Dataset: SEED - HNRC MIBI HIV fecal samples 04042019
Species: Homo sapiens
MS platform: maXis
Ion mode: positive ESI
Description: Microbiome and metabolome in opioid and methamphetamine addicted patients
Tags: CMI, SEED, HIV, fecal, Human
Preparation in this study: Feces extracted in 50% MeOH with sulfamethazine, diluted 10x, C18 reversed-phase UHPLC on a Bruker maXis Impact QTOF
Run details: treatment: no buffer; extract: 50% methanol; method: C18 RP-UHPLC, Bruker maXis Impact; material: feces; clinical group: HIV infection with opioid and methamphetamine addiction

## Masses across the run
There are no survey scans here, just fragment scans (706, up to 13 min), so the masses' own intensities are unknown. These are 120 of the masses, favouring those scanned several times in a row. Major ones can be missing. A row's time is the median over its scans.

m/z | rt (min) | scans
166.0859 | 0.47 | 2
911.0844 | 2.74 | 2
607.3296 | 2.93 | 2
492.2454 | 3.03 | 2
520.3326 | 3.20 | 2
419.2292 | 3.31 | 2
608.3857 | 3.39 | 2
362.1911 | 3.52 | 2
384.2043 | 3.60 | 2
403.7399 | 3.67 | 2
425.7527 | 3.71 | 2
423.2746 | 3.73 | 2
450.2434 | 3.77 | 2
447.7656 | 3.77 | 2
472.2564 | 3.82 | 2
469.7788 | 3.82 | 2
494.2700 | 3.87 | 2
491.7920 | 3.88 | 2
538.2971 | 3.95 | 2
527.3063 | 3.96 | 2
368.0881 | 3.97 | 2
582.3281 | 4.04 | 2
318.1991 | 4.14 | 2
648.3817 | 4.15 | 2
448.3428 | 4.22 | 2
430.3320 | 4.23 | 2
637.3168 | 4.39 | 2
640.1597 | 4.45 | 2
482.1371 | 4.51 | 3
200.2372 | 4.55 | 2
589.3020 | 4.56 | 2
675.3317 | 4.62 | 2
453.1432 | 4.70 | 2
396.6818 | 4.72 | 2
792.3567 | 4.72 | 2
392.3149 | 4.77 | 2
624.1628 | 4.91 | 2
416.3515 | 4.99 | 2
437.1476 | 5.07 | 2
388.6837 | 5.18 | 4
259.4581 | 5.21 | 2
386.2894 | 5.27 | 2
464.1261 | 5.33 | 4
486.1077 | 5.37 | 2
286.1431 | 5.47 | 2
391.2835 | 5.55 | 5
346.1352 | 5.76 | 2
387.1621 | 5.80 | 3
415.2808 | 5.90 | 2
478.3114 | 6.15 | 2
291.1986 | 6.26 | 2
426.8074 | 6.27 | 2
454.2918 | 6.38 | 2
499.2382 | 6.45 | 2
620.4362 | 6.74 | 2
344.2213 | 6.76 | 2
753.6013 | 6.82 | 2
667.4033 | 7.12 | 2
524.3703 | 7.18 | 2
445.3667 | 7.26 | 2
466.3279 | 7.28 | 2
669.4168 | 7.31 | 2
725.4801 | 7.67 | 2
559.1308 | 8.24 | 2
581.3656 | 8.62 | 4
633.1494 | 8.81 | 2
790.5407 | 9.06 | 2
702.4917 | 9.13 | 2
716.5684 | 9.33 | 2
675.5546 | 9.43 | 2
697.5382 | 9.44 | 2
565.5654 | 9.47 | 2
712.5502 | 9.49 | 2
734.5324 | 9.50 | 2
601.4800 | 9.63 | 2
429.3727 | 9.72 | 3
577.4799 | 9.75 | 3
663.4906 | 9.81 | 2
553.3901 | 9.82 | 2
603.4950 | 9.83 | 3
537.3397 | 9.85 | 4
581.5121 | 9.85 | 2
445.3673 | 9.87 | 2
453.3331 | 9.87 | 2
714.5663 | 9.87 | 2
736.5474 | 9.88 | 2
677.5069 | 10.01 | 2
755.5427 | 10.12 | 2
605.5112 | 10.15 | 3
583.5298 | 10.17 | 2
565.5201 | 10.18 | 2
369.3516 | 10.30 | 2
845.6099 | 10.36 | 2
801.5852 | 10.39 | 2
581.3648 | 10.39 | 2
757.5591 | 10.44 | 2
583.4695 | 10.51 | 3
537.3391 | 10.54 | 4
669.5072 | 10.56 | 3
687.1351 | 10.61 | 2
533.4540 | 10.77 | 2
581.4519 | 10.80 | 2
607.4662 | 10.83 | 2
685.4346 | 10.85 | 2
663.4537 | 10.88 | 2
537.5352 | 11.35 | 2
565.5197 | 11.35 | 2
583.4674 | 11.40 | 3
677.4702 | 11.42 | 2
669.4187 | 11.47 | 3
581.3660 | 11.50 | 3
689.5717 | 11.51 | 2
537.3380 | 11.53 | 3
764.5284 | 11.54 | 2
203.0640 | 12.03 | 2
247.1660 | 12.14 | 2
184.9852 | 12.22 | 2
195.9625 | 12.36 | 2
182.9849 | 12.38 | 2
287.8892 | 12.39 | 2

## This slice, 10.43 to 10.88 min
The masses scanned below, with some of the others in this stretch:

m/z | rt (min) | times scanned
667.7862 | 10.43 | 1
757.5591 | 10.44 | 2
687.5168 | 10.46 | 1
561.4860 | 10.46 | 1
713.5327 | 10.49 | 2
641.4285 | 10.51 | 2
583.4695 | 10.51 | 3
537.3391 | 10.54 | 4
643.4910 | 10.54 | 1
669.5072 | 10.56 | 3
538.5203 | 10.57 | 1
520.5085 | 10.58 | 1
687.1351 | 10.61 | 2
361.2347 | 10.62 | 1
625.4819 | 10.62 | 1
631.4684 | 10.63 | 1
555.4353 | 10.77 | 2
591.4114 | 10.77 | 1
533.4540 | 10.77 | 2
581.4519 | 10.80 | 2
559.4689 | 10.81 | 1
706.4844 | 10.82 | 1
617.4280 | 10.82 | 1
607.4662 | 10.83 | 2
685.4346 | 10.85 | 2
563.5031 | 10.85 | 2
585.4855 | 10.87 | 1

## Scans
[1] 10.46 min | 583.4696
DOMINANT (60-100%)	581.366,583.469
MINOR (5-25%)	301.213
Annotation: Composition C36H64NaO4+; not identified further. Another ion of the same compound would help confirm this.

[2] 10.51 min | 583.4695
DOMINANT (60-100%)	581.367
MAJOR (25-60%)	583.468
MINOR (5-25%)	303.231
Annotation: Composition C36H64NaO4+; not identified further. Another ion of the same compound would help confirm this. Much of the strong signal is not assigned to this ion.

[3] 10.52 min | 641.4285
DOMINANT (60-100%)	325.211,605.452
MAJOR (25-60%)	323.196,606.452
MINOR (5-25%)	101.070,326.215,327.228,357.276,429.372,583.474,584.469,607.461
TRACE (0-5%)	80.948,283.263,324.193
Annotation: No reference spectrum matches. No confident formula. Losses from the precursor: HCl to 605.452. Fragments with one fitting formula: 101.070 C4H9N2O+.

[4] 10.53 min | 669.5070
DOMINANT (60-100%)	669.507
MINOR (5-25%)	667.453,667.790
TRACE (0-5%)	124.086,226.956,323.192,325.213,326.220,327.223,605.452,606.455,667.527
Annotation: Reads as inorganic or metal-containing ion. This scan alone may not settle the call.

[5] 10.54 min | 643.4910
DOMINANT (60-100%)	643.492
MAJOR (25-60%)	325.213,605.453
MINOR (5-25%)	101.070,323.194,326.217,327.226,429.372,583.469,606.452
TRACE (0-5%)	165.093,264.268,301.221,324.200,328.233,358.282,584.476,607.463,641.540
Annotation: Tentative composition C38H68NaO6+. This scan alone may not settle the call.

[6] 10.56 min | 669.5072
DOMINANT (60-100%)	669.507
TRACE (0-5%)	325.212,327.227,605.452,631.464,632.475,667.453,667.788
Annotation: Reads as inorganic or metal-containing ion. This scan alone may not settle the call.

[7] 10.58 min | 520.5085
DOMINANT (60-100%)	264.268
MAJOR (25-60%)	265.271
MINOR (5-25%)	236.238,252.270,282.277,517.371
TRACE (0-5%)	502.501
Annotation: Fragments are those of a ceramide. Mass fits Cer 18:1;O2/16:0, C34H67NO3, as [M+H-H2O]+.

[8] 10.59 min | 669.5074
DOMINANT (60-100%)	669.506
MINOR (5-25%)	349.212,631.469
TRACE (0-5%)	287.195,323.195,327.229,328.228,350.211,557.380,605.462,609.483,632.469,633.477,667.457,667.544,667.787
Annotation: Reads as inorganic or metal-containing ion. This scan alone may not settle the call.

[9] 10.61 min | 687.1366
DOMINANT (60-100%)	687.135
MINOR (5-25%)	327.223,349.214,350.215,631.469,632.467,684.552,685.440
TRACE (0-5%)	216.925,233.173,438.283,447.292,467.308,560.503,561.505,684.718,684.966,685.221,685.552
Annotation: Reads as inorganic or metal-containing ion. This scan alone may not settle the call.

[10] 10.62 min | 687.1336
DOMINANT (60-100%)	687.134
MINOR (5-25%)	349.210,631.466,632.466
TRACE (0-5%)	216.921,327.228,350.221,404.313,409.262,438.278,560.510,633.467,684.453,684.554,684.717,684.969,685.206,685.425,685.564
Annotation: Reads as inorganic or metal-containing ion. This scan alone may not settle the call.

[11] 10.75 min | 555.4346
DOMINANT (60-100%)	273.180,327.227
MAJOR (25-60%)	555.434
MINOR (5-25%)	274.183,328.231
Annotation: Tentative composition C34H60NaO4+. Another ion of the same compound would help confirm this.

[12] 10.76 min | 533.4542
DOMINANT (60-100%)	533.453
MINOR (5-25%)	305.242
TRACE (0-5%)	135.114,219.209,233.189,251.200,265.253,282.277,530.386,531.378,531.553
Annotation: Tentative composition C34H61O4+. This scan alone may not settle the call.

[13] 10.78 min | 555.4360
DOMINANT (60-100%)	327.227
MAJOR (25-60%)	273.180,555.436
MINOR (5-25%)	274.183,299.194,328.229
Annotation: Tentative composition C34H60NaO4+. Another ion of the same compound would help confirm this.

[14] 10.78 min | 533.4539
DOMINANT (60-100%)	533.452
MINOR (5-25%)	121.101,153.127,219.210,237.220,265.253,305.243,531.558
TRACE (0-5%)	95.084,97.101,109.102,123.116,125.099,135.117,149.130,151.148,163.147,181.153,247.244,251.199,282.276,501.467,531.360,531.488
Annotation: Tentative composition C34H61O4+.

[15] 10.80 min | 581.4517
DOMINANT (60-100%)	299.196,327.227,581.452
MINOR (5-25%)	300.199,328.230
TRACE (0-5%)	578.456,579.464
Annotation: Ion C36H62NaO4+, likely [M+Na]+ of C36H62O4; structure open.
Chance of each structure for C36H62O4 [M+Na]+: 0.08 CCCCCC=CCC=CCC=CCC=CCCCC(=O)OC(CCCCCCCCCCCCC)CC(=O)O | 0.07 CCCCCC=CCC=CCC=CCC=CCCCC(=O)OC(CCCCCCCCCCCCCC)C(=O)O | 0.06 CCCCCC=CCC=CCC=CCC=CCCCC(=O)OC(CCCCCCCC)CCCCCCC(=O)O | 0.05 CCCCCC=CCC=CCC=CCC=CCCCC(=O)OC(CCCCCCCCC)CCCCCC(=O)O | 0.05 CCCCCC=CCC=CCC=CCC=CCCCC(=O)OC(CCCCC)CCCCCCCCCC(=O)O | 0.69 something else

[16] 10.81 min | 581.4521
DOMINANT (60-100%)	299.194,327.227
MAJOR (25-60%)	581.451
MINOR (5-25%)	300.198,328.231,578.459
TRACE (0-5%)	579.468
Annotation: Ion C36H62NaO4+, likely [M+Na]+ of C36H62O4; structure open.

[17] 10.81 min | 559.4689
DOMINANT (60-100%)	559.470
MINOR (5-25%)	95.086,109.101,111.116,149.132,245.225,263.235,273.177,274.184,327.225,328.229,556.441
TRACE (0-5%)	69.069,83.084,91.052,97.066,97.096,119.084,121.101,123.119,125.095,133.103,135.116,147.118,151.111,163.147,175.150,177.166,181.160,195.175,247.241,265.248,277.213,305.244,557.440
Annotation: Elutes with scan 15, and the two masses fit one molecule, C36H62O4, as [M+Na]+ there and [M+H]+ here. That would make the ion C36H63O4+.

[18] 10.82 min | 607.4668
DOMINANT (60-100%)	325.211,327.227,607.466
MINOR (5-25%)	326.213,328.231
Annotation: Tentative composition C38H64NaO4+. This scan alone may not settle the call.
Chance of each structure for C38H64O4 [M+Na]+: 0.17 CCCCCC=CCC=CCC=CCC=CCCCC(=O)OC(CC=CCCCCCCCC(=O)O)CCCCCC | 0.05 CCC=CCC=CCC=CCC=CCC=CCCCC(=O)OC(CCCCCCCCC)CCCCCCCC(=O)O | 0.03 CCC=CCC=CCC=CCC=CCC=CCCCC(=O)OC(CCCCCCCC)CCCCCCCCC(=O)O | 0.03 CCC=CCC=CCC=CCC=CCC=CCCCC(=O)OC(CCCCCCC)CCCCCCCCCC(=O)O | 0.72 something else

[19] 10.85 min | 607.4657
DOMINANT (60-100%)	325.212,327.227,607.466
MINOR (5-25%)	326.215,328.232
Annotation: Ion C38H64NaO4+, likely [M+Na]+ of C38H64O4; structure open. This scan alone may not settle the call.
Chance of each structure for C38H64O4 [M+Na]+: 0.17 CCCCCC=CCC=CCC=CCC=CCCCC(=O)OC(CC=CCCCCCCCC(=O)O)CCCCCC | 0.05 CCC=CCC=CCC=CCC=CCC=CCCCC(=O)OC(CCCCCCCCC)CCCCCCCC(=O)O | 0.03 CCC=CCC=CCC=CCC=CCC=CCCCC(=O)OC(CCCCCCCC)CCCCCCCCC(=O)O | 0.03 CCC=CCC=CCC=CCC=CCC=CCCCC(=O)OC(CCCCCCC)CCCCCCCCCC(=O)O | 0.72 something else

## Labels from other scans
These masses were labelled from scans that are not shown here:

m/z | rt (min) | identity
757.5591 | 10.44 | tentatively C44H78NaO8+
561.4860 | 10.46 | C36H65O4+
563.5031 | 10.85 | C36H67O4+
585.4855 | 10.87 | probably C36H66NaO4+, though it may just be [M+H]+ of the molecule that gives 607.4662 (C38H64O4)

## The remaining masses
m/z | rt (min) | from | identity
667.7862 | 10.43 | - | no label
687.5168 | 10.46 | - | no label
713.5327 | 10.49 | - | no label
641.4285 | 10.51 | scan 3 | no label
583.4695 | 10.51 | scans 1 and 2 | probably C36H64NaO4+
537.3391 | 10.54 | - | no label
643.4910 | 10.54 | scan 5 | tentatively C38H68NaO6+
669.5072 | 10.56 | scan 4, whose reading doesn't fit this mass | no label
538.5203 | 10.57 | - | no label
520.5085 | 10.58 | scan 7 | Cer 18:1;O2/16:0, C34H67NO3 [M+H-H2O]+
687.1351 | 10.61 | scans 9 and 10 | probably an inorganic or metal-containing ion
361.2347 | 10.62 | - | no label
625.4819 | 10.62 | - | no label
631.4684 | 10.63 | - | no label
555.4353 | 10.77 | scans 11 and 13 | tentatively C34H60NaO4+
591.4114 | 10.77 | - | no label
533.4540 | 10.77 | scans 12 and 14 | tentatively C34H61O4+
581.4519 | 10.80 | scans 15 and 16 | probably C36H62O4 [M+Na]+
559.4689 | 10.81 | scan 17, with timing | probably [M+H]+ of the molecule that gives 581.4519 (C36H62O4)
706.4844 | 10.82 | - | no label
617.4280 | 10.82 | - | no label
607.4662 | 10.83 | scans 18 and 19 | probably C38H64O4 [M+Na]+
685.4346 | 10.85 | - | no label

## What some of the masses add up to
- At 10.80 min, 2 masses probably come from one molecule, C36H62O4: 581.4519 [M+Na]+ and 559.4689 [M+H]+.